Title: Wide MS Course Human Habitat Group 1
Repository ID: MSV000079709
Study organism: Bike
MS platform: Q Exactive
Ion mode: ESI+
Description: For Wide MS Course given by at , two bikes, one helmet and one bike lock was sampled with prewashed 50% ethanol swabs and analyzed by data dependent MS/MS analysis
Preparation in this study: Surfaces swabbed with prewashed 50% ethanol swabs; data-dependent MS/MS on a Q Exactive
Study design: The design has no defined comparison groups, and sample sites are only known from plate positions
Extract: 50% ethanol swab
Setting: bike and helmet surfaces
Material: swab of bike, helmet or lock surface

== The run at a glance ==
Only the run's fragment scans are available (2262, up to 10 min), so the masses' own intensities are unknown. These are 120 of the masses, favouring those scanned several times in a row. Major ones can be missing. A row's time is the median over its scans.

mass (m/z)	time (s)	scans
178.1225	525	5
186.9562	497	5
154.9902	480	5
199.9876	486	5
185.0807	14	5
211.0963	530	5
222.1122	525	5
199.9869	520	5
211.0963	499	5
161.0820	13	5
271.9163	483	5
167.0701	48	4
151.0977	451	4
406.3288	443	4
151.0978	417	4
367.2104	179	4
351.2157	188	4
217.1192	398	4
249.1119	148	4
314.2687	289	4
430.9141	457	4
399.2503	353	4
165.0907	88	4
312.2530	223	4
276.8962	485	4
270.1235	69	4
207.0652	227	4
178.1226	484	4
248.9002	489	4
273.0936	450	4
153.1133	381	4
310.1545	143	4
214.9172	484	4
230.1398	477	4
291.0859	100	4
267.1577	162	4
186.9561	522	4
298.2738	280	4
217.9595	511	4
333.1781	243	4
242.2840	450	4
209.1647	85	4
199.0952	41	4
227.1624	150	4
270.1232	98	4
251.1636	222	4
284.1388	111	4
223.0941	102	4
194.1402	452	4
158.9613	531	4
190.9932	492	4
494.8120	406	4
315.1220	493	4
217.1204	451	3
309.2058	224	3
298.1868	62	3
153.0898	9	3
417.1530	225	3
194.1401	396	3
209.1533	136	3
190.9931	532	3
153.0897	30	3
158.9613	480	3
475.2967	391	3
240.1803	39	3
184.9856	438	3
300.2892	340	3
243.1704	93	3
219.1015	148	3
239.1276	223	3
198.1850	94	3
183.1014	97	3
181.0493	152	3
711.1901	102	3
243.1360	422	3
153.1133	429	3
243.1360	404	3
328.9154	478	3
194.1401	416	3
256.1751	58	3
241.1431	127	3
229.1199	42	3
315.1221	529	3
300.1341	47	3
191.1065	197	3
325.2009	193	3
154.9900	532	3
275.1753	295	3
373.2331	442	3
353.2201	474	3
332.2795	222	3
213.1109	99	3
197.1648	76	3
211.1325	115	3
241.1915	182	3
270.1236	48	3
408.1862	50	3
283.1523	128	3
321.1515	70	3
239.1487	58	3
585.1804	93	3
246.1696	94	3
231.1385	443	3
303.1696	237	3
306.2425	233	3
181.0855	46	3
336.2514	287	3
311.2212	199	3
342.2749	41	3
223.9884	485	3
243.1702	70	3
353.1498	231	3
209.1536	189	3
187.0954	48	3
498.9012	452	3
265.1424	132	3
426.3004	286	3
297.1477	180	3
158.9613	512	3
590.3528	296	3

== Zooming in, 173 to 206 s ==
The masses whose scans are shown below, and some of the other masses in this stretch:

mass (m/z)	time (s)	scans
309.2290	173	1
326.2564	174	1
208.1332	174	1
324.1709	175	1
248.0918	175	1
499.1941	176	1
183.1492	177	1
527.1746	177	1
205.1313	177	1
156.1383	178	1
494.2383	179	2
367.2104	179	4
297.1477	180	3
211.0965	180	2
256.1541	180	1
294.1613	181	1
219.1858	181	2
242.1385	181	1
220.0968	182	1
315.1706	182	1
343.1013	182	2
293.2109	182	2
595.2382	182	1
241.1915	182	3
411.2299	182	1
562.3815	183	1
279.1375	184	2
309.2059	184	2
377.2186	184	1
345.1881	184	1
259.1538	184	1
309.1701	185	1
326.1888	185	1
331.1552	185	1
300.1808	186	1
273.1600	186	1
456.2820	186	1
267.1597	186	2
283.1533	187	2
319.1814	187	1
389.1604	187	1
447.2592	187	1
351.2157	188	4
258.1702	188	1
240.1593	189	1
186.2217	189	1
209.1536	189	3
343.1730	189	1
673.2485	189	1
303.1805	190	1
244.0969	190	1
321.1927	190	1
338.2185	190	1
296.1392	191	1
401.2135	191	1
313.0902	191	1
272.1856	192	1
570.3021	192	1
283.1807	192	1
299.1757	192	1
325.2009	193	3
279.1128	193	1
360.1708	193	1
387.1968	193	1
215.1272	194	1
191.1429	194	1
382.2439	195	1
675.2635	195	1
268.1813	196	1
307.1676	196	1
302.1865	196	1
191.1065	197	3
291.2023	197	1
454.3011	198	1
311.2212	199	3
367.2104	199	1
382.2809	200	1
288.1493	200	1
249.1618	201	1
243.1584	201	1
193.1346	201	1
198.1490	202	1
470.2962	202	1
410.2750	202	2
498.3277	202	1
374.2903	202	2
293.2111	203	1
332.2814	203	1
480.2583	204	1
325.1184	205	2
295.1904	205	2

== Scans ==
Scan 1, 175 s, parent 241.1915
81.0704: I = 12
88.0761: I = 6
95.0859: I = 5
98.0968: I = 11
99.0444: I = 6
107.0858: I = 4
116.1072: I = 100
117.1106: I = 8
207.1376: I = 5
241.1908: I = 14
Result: C13H25N2O2+; most likely C13H24N2O2 as [M+H]+. No structure assigned. Estimated probability 0.94.
Annotated peaks: m/z 81.0704 C6H9+; m/z 88.0761 C4H10NO+; m/z 95.0859 C7H11+; m/z 98.0968 C6H12N+; m/z 99.0444 C5H7O2+; m/z 107.0858 C8H11+; m/z 116.1072 C6H14NO+; m/z 241.1908 C13H25N2O2+ precursor

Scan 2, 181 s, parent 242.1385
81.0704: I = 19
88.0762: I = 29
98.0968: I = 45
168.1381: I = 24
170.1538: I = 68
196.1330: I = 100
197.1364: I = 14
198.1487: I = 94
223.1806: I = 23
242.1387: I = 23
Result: C12H20NO4+; most likely C12H19NO4 as [M+H]+. No structure assigned. Estimated probability 0.84.
Annotated peaks: m/z 81.0704 C6H9+; m/z 88.0762 C4H10NO+; m/z 98.0968 C6H12N+; m/z 168.1381 C10H18NO+; m/z 170.1538 C10H20NO+; m/z 196.1330 C11H18NO2+; m/z 198.1487 C11H20NO2+; m/z 242.1387 C12H20NO4+ precursor

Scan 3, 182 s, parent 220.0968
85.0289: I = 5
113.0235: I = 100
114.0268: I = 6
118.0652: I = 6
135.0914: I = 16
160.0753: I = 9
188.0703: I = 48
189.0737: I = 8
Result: Ion formula C12H14NO3+; adduct and structure open. Estimated probability 0.99. Class: Benzene and substituted derivatives.
Annotated peaks: m/z 85.0289 C4H5O2+; m/z 113.0235 C5H5O3+; m/z 118.0652 C8H8N+; m/z 160.0753 C10H10NO+; m/z 188.0703 C11H10NO2+

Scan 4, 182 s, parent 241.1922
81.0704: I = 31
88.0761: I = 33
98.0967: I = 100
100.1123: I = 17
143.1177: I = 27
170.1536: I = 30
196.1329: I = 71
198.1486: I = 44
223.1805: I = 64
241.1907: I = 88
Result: Low-mass fragments fit 100.1123 C6H14N+, 98.0967 C6H12N+, 88.0761 C4H10NO+, 81.0704 C6H9+. No formula scored well. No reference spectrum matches.

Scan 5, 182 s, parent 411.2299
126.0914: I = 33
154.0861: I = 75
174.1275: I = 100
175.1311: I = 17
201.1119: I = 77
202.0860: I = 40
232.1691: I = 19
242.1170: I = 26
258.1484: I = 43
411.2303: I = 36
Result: Low-mass fragments fit 174.1275 C12H16N+, 154.0861 C8H12NO2+, 126.0914 C7H12NO+. No formula scored well. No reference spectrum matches.

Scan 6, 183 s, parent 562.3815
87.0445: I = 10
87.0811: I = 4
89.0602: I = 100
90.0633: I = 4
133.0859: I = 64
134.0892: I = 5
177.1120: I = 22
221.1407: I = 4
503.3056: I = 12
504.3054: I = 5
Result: C25H56NO12+; most likely C25H52O12 as [M+NH4]+. No structure assigned. Estimated probability 0.93. Class: Organooxygen compounds.
Annotated peaks: m/z 87.0445 C4H7O2+; m/z 89.0602 C4H9O2+; m/z 133.0859 C6H13O3+; m/z 177.1120 C8H17O4+; m/z 503.3056 C22H47O12+
Candidates for C25H52O12 [M+NH4]+, with the chance of each: CC(C)OCCOCCOCCOCCOCCOCCOCCOCCOCCOCCOCCO, p=0.06; CCOCCOCCOCCOCCOCCOCCOCCOCCOCCOCCOCCOC, p=0.05; CC(COCCOCCOCCOCCOCCO)OCC(C)OCC(C)OCCOCCOCCO (in silico), p=0.04; other, p=0.85

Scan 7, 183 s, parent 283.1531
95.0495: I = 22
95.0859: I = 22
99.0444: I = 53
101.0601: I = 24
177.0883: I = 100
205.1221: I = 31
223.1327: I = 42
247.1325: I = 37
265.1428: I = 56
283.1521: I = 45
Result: C15H23O5+; most likely C15H22O5 as [M+H]+. No structure assigned. Estimated probability 0.77.
Annotated peaks: m/z 95.0495 C6H7O+; m/z 95.0859 C7H11+; m/z 99.0444 C5H7O2+; m/z 101.0601 C5H9O2+; m/z 205.1221 C13H17O2+; m/z 223.1327 C13H19O3+; m/z 247.1325 C15H19O3+; m/z 265.1428 C15H21O4+; m/z 283.1521 C15H23O5+ precursor

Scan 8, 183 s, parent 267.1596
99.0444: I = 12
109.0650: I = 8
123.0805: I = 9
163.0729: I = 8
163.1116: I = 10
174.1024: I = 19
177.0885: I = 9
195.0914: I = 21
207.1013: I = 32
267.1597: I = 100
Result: Ion formula C15H23O4+; adduct and structure open. Estimated probability 0.99.
Annotated peaks: m/z 99.0444 C5H7O2+; m/z 109.0650 C7H9O+; m/z 123.0805 C8H11O+; m/z 163.1116 C11H15O+; m/z 207.1013 C12H15O3+; m/z 267.1597 C15H23O4+ precursor

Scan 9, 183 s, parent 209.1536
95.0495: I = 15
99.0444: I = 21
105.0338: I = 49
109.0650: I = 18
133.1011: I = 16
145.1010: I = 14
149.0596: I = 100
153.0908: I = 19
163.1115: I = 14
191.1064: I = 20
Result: C13H21O2+; most likely C13H20O2 as [M+H]+. No structure assigned. Estimated probability 0.94.
Annotated peaks: m/z 95.0495 C6H7O+; m/z 99.0444 C5H7O2+; m/z 105.0338 C7H5O+; m/z 109.0650 C7H9O+; m/z 133.1011 C10H13+; m/z 145.1010 C11H13+; m/z 153.0908 C9H13O2+; m/z 163.1115 C11H15O+

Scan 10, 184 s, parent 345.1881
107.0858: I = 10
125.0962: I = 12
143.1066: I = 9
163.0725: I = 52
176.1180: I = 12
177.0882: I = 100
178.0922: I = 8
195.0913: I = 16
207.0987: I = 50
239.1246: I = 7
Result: Low-mass fragments fit 143.1066 C8H15O2+, 125.0962 C8H13O+, 107.0858 C8H11+. No formula scored well. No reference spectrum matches.

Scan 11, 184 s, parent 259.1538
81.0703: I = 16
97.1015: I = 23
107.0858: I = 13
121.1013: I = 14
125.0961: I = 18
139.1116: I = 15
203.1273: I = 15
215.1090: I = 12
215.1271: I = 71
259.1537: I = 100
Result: Tentative composition C13H23O5+. Estimated probability 0.56.
Annotated peaks: m/z 81.0703 C6H9+; m/z 97.1015 C7H13+; m/z 107.0858 C8H11+; m/z 121.1013 C9H13+; m/z 125.0961 C8H13O+; m/z 139.1116 C9H15O+; m/z 203.1273 C10H19O4+; m/z 215.1271 C11H19O4+; m/z 259.1537 C13H23O5+ precursor
Candidates for C13H22O5 [M+H]+, with the chance of each: 10-(oxiran-2-ylmethoxy)-10-oxodecanoic acid, O=C(O)CCCCCCCCC(=O)OCC1CO1, p=0.21; other, p=0.79

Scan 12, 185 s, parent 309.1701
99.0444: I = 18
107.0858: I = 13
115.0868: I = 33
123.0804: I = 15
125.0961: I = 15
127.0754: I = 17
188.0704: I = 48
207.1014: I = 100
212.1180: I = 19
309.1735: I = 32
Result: Ion formula C17H25O5+; adduct and structure open. Possibly formed in the source. Estimated probability 0.96.
Annotated peaks: m/z 99.0444 C5H7O2+; m/z 107.0858 C8H11+; m/z 123.0804 C8H11O+; m/z 125.0961 C8H13O+; m/z 127.0754 C7H11O2+; m/z 207.1014 C12H15O3+

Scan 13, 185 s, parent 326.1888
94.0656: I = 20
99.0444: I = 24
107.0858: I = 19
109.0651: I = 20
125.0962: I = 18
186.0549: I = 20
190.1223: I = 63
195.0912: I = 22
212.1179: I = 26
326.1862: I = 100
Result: Low-mass fragments fit 125.0962 C8H13O+, 109.0651 C7H9O+, 107.0858 C8H11+, 99.0444 C5H7O2+, 94.0656 C6H8N+. No formula scored well. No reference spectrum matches.

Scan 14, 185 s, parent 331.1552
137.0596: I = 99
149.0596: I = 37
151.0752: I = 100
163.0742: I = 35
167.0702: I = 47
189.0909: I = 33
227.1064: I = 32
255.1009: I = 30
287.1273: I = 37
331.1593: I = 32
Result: C19H23O5+; most likely C19H22O5 as [M+H]+. No structure assigned. Estimated probability 0.92.
Annotated peaks: m/z 137.0596 C8H9O2+; m/z 149.0596 C9H9O2+; m/z 151.0752 C9H11O2+; m/z 167.0702 C9H11O3+; m/z 189.0909 C12H13O2+; m/z 227.1064 C15H15O2+; m/z 255.1009 C16H15O3+; m/z 287.1273 C17H19O4+

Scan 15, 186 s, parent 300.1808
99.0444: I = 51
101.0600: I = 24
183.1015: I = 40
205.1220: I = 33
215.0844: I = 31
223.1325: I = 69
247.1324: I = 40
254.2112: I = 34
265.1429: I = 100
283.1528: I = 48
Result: Comes out with scan 7, and the two masses fit one molecule, C15H22O5, as [M+H]+ there and [M+NH4]+ here. That would make the ion C15H26NO5+.
Annotated peaks: m/z 99.0444 C5H7O2+; m/z 101.0600 C5H9O2+; m/z 183.1015 C10H15O3+; m/z 205.1220 C13H17O2+; m/z 223.1325 C13H19O3+; m/z 247.1324 C15H19O3+; m/z 265.1429 C15H21O4+; m/z 283.1528 C15H23O5+

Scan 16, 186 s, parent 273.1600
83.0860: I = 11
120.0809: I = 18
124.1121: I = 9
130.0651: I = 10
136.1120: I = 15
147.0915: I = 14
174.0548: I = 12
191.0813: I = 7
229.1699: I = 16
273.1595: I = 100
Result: Losses from the precursor: CO2 to 229.1699. Tentative formulas, best first: C16H21N2O2+, score 0.86. If right, neutral C16H20N2O2, [M+H]+. Assuming C16H21N2O2+: fragments: 229.1699 C15H21N2+, 191.0813 C10H11N2O2+, 174.0548 C10H8NO2+, 147.0915 C9H11N2+, 136.1120 C9H14N+, 130.0651 C9H8N+, 124.1121 C8H14N+, 120.0809 C8H10N+, 83.0860 C6H11+. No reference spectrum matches.

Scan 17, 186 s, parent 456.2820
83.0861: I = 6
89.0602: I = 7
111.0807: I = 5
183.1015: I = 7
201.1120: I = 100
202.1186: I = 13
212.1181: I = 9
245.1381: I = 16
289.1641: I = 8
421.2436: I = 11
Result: C20H42NO10+; most likely C20H38O10 as [M+NH4]+. No structure assigned. Estimated probability 0.94.
Annotated peaks: m/z 83.0861 C6H11+; m/z 89.0602 C4H9O2+; m/z 111.0807 C7H11O+; m/z 183.1015 C10H15O3+; m/z 201.1120 C10H17O4+; m/z 245.1381 C12H21O5+; m/z 421.2436 C20H37O9+
Candidates for C20H38O10 [M+NH4]+, with the chance of each: O=C(O)CCCCCCC(=O)OCCOCCOCCOCCOCCOCCO (in silico), p=0.18; other, p=0.82

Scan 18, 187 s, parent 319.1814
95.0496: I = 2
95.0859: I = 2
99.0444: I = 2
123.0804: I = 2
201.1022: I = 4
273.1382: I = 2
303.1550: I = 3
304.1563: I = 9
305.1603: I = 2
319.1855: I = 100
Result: Low-mass fragments fit 123.0804 C8H11O+, 99.0444 C5H7O2+, 95.0859 C7H11+, 95.0496 C6H7O+. No formula scored well. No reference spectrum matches.

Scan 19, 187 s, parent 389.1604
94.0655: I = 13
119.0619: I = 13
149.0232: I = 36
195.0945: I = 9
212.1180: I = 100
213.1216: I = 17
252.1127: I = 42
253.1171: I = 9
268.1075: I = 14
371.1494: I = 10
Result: Losses from the precursor: H2O to 371.1494. Low-mass fragments fit 94.0655 C6H8N+. No formula scored well. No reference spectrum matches.

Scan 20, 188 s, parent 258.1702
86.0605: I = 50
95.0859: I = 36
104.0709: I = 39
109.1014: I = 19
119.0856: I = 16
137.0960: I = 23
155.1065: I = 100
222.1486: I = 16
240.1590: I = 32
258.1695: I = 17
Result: C13H24NO4+; most likely C13H23NO4 as [M+H]+. No structure assigned. Estimated probability 0.88.
Annotated peaks: m/z 86.0605 C4H8NO+; m/z 95.0859 C7H11+; m/z 104.0709 C4H10NO2+; m/z 109.1014 C8H13+; m/z 119.0856 C9H11+; m/z 137.0960 C9H13O+; m/z 155.1065 C9H15O2+; m/z 222.1486 C13H20NO2+; m/z 240.1590 C13H22NO3+; m/z 258.1695 C13H24NO4+ precursor

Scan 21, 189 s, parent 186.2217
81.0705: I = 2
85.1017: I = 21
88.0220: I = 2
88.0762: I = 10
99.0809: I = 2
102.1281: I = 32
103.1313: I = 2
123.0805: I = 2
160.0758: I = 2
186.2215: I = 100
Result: Tentative composition C12H28N+. The call may need more than this one scan. Estimated probability 0.79.
Annotated peaks: m/z 85.1017 C6H13+; m/z 102.1281 C6H16N+; m/z 186.2215 C12H28N+ precursor

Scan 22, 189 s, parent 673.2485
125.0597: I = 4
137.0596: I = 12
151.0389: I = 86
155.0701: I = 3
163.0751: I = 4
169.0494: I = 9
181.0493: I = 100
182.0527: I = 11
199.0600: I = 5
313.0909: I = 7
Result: Ion formula C34H41O14+; adduct and structure open. Estimated probability 0.97.
Annotated peaks: m/z 137.0596 C8H9O2+; m/z 151.0389 C8H7O3+; m/z 163.0751 C10H11O2+; m/z 169.0494 C8H9O4+; m/z 181.0493 C9H9O4+; m/z 199.0600 C9H11O5+; m/z 313.0909 C14H17O8+

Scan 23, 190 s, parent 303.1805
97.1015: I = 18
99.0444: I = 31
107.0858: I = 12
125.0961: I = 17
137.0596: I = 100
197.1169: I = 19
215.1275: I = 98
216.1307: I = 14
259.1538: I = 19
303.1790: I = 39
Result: Ion formula C15H27O6+; adduct and structure open. This ion alone may not settle the call. Estimated probability 0.93.
Annotated peaks: m/z 97.1015 C7H13+; m/z 99.0444 C5H7O2+; m/z 107.0858 C8H11+; m/z 125.0961 C8H13O+; m/z 137.0596 C8H9O2+; m/z 197.1169 C11H17O3+; m/z 215.1275 C11H19O4+; m/z 259.1538 C13H23O5+; m/z 303.1790 C15H27O6+ precursor

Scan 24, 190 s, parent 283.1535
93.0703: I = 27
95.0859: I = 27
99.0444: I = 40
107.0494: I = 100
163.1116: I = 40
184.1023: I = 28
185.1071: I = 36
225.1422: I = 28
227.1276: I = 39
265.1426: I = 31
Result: C15H23O5+; most likely C15H22O5 as [M+H]+. No structure assigned. Estimated probability 0.91.
Annotated peaks: m/z 93.0703 C7H9+; m/z 95.0859 C7H11+; m/z 99.0444 C5H7O2+; m/z 107.0494 C7H7O+; m/z 163.1116 C11H15O+; m/z 227.1276 C12H19O4+; m/z 265.1426 C15H21O4+

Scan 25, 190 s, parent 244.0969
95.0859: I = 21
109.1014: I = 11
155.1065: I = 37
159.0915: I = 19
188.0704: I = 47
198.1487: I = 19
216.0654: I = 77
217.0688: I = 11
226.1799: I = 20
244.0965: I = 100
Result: Tentative composition C14H14NO3+.

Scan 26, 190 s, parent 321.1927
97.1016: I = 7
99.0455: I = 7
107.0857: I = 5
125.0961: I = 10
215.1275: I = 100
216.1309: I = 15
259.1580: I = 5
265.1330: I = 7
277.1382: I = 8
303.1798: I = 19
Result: C15H29O7+; most likely C15H28O7 as [M+H]+. No structure assigned. Estimated probability 0.95.
Annotated peaks: m/z 97.1016 C7H13+; m/z 107.0857 C8H11+; m/z 125.0961 C8H13O+; m/z 215.1275 C11H19O4+; m/z 303.1798 C15H27O6+
Candidates for C15H28O7 [M+H]+, with the chance of each: O=C(O)CCCCCCCC(=O)OCCOCCOCCO (in silico), p=0.12; O=C(CCCCCCCC(=O)OCCOCCO)OCCO (in silico), p=0.08; other, p=0.80

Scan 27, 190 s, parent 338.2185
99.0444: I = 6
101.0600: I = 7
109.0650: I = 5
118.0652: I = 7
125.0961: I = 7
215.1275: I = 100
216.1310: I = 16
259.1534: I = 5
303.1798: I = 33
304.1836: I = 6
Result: Elutes with scan 26, and the two masses fit one molecule, C15H28O7, as [M+H]+ there and [M+NH4]+ here. The ion is then C15H32NO7+.

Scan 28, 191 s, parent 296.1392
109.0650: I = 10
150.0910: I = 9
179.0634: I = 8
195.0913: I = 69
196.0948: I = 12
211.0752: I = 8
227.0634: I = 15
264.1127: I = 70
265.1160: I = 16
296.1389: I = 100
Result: Tentative composition C17H18N3O2+. This ion alone may not settle the call. Estimated probability 0.81.
Annotated peaks: m/z 109.0650 C7H9O+; m/z 150.0910 C9H12NO+; m/z 195.0913 C13H11N2+; m/z 211.0752 C14H11O2+; m/z 264.1127 C16H14N3O+; m/z 296.1389 C17H18N3O2+ precursor

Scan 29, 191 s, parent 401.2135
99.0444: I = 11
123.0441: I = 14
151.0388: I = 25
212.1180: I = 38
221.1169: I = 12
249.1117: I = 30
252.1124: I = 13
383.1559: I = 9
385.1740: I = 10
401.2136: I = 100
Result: Low-mass fragments fit 123.0441 C7H7O2+, 99.0444 C5H7O2+. No formula scored well. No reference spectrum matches.

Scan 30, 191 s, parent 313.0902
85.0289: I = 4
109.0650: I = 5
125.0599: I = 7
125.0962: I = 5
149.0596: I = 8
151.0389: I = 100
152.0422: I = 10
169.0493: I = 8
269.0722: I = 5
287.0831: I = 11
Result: Ion formula C14H17O8+; adduct and structure open. Estimated probability 0.98.
Annotated peaks: m/z 85.0289 C4H5O2+; m/z 109.0650 C7H9O+; m/z 125.0599 C7H9O2+; m/z 125.0962 C8H13O+; m/z 149.0596 C9H9O2+; m/z 151.0389 C8H7O3+; m/z 169.0493 C8H9O4+

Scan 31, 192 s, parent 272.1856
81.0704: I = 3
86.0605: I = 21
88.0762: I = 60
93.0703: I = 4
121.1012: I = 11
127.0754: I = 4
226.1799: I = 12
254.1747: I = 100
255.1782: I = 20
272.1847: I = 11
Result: C14H26NO4+; most likely C14H25NO4 as [M+H]+. No structure assigned. Estimated probability 0.95. Class: Fatty Acyls.
Annotated peaks: m/z 86.0605 C4H8NO+; m/z 88.0762 C4H10NO+; m/z 121.1012 C9H13+; m/z 226.1799 C13H24NO2+; m/z 254.1747 C14H24NO3+; m/z 272.1847 C14H26NO4+ precursor
Candidates for C14H25NO4 [M+H]+, with the chance of each: O=C(O)CCCCCCCCC(=O)N1CCOCC1 (in silico), p=0.16; other, p=0.84

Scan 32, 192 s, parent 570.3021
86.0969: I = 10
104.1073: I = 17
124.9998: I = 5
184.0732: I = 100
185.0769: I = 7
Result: Low-mass fragments fit 104.1073 C5H14NO+, 86.0969 C5H12N+. Often a marker: 104.1073 (choline); isomers are possible. No formula scored well. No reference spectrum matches.

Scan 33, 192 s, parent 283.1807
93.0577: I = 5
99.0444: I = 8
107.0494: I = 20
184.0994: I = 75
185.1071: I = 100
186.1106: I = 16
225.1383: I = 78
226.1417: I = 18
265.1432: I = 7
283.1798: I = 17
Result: Tentatively 4-(4-anilinoanilino)-4-methylpentan-2-one, CC(=O)CC(C)(C)Nc1ccc(Nc2ccccc2)cc1 or a related isomer (C18H22N2O, [M+H]+). Estimated probability 0.51.
Annotated peaks: m/z 107.0494 C7H7O+; m/z 184.0994 C12H12N2+•; m/z 185.1071 C12H13N2+; m/z 225.1383 C15H17N2+; m/z 283.1798 C18H23N2O+ precursor
Candidates for C18H22N2O [M+H]+, with the chance of each: 4-(4-anilinoanilino)-4-methylpentan-2-one, CC(=O)CC(C)(C)Nc1ccc(Nc2ccccc2)cc1, p=0.36; other, p=0.64

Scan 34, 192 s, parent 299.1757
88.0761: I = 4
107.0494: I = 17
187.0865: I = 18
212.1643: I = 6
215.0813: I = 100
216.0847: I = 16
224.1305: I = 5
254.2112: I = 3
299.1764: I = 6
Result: Tentative composition C18H23N2O2+. Estimated probability 0.81.
Annotated peaks: m/z 88.0761 C4H10NO+; m/z 107.0494 C7H7O+; m/z 187.0865 C11H11N2O+; m/z 215.0813 C12H11N2O2+; m/z 299.1764 C18H23N2O2+ precursor

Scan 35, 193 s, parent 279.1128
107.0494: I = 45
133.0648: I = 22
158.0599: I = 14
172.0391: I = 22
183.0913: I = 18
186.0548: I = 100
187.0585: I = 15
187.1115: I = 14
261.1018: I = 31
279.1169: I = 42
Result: C17H15N2O2+; most likely C17H14N2O2 as [M+H]+. No structure assigned. Estimated probability 0.87.
Annotated peaks: m/z 107.0494 C7H7O+; m/z 133.0648 C9H9O+; m/z 158.0599 C10H8NO+; m/z 172.0391 C10H6NO2+; m/z 183.0913 C12H11N2+; m/z 186.0548 C11H8NO2+; m/z 261.1018 C17H13N2O+

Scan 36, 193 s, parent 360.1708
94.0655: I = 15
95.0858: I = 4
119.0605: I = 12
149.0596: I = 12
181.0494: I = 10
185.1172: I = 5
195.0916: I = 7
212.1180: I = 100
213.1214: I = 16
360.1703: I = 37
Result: Tentative composition C22H22N3O2+. Estimated probability 0.65.
Annotated peaks: m/z 94.0655 C6H8N+; m/z 119.0605 C7H7N2+; m/z 149.0596 C9H9O2+; m/z 195.0916 C13H11N2+; m/z 212.1180 C13H14N3+; m/z 360.1703 C22H22N3O2+ precursor

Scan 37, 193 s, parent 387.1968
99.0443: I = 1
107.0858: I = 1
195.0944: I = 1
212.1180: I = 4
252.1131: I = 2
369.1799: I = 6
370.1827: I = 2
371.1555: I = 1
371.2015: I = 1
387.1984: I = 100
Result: C17H32NaO8+; most likely C17H32O8 as [M+Na]+. No structure assigned. This ion alone may not settle the call. Estimated probability 0.78.
Annotated peaks: m/z 99.0443 C5H7O2+; m/z 107.0858 C8H11+; m/z 387.1984 C17H32NaO8+ precursor

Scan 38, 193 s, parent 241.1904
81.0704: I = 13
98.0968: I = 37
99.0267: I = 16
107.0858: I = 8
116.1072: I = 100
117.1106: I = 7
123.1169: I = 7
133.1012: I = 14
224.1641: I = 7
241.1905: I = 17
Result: Tentative formulas, best first: C13H25N2O2+, score 0.89. If right, neutral C13H24N2O2, [M+H]+. Assuming C13H25N2O2+: fragments: 224.1641 C13H22NO2+, 133.1012 C10H13+, 123.1169 C9H15+, 116.1072 C6H14NO+, 107.0858 C8H11+, 98.0968 C6H12N+, 81.0704 C6H9+. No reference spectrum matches.

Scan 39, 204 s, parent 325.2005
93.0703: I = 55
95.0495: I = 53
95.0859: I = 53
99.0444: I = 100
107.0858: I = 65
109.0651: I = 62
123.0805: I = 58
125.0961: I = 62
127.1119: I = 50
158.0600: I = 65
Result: C18H29O5+; most likely C18H28O5 as [M+H]+. No structure assigned. Estimated probability 0.86.
Annotated peaks: m/z 93.0703 C7H9+; m/z 95.0495 C6H7O+; m/z 95.0859 C7H11+; m/z 99.0444 C5H7O2+; m/z 107.0858 C8H11+; m/z 109.0651 C7H9O+; m/z 123.0805 C8H11O+; m/z 125.0961 C8H13O+; m/z 127.1119 C8H15O+
Candidates for C18H28O5 [M+H]+, with the chance of each: Hymeglusin, CC(=CC(=O)O)C=C(C)CC(C)CCCCC1OC(=O)C1CO, p=0.09; CC12CC3OCCCC3OC1CC1OC3CCCOC3CC1O2, p=0.05; other, p=0.86

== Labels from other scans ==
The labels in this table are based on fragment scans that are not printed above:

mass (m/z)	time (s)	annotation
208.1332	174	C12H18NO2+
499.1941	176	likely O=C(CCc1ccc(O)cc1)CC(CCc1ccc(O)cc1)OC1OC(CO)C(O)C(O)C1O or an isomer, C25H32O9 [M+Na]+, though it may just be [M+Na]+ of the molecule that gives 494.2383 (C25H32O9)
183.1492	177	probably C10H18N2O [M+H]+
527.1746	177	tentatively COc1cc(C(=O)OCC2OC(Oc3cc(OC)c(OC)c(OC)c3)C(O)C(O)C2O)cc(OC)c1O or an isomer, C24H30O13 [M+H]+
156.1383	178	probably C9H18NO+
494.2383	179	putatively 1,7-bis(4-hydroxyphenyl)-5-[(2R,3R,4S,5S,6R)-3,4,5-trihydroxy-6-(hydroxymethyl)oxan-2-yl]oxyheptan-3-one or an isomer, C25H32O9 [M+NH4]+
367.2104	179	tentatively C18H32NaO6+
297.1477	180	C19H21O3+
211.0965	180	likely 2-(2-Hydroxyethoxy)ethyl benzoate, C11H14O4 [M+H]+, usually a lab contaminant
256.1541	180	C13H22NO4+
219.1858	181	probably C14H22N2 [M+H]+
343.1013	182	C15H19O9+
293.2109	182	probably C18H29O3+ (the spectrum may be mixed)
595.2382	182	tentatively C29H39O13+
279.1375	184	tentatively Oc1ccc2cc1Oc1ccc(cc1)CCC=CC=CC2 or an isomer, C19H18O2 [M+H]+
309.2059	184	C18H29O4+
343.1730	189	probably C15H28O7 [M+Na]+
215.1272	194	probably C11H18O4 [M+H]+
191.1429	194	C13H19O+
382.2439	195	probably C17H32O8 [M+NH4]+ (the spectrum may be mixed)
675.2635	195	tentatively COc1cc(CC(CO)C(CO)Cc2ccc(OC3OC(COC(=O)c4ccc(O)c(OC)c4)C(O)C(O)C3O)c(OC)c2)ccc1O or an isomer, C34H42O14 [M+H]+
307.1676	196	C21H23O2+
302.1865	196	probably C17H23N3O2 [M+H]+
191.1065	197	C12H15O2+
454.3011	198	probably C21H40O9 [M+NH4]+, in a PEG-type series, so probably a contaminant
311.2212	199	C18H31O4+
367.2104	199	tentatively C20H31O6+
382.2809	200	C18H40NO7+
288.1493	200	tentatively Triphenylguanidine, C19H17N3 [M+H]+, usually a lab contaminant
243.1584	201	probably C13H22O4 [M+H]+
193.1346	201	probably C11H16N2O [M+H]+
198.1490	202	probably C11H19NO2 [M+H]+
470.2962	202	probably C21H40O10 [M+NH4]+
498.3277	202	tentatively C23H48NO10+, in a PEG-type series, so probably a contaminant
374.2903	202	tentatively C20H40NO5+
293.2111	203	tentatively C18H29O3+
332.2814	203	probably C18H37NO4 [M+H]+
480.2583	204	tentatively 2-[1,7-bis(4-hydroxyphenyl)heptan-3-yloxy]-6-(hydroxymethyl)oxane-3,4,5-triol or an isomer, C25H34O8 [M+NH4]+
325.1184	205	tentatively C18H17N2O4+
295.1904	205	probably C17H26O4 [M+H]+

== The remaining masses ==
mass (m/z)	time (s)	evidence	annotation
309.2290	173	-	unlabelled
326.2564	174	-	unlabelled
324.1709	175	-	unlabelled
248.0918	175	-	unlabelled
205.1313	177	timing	probably [M+Na]+ of the molecule that gives 183.1492 (C10H18N2O)
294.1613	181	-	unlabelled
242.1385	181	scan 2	probably C12H19NO4 [M+H]+
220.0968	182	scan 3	C12H14NO3+
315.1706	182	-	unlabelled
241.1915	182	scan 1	probably C13H24N2O2 [M+H]+
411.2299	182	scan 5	unlabelled
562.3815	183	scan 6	probably C25H52O12 [M+NH4]+, in a PEG-type series, so probably a contaminant
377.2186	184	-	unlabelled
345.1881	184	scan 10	unlabelled
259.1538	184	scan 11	tentatively C13H23O5+
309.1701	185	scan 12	probably C17H25O5+
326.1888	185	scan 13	unlabelled
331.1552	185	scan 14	probably C19H22O5 [M+H]+
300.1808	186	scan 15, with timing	probably [M+NH4]+ of the molecule that gives 283.1533 (C15H22O5)
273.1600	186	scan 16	unlabelled
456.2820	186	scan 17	probably C20H38O10 [M+NH4]+
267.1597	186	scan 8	C15H23O4+
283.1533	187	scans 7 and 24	probably C15H22O5 [M+H]+
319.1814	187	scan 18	unlabelled
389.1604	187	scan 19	unlabelled
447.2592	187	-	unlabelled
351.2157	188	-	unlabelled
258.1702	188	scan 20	probably C13H23NO4 [M+H]+
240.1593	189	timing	probably [M+H-H2O]+ of the molecule that gives 258.1702 (C13H23NO4)
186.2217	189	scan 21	tentatively C12H28N+
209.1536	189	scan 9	probably C13H20O2 [M+H]+
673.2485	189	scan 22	C34H41O14+
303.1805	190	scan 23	probably C15H27O6+
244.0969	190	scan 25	tentatively C14H14NO3+
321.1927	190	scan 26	probably C15H28O7 [M+H]+
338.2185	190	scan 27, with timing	probably [M+NH4]+ of the molecule that gives 321.1927 (C15H28O7)
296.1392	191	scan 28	tentatively C17H18N3O2+
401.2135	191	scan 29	unlabelled
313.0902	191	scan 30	C14H17O8+
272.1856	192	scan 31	probably C14H25NO4 [M+H]+
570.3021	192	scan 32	unlabelled
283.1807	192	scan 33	tentatively 4-(4-anilinoanilino)-4-methylpentan-2-one or an isomer, C18H22N2O [M+H]+
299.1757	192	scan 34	tentatively C18H23N2O2+
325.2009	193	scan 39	probably C18H28O5 [M+H]+
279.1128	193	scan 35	probably C17H14N2O2 [M+H]+
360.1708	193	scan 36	tentatively C22H22N3O2+
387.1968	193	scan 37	probably C17H32O8 [M+Na]+
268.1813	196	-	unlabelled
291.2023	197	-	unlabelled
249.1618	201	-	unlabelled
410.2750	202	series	probably a PEG-type polymer or detergent, one of a series 44.026 Da apart in neutral mass

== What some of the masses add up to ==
- At 177 s, 2 masses probably come from one molecule, C10H18N2O: 183.1492 [M+H]+ and 205.1313 [M+Na]+.
- At 187 s, 2 masses probably come from one molecule, C15H22O5: 283.1533 [M+H]+ and 300.1808 [M+NH4]+.
- At 188 s, 2 masses probably come from one molecule, C13H23NO4: 258.1702 [M+H]+ and 240.1593 [M+H-H2O]+.
- At 190 s, 2 masses probably come from one molecule, C15H28O7: 321.1927 [M+H]+ and 338.2185 [M+NH4]+.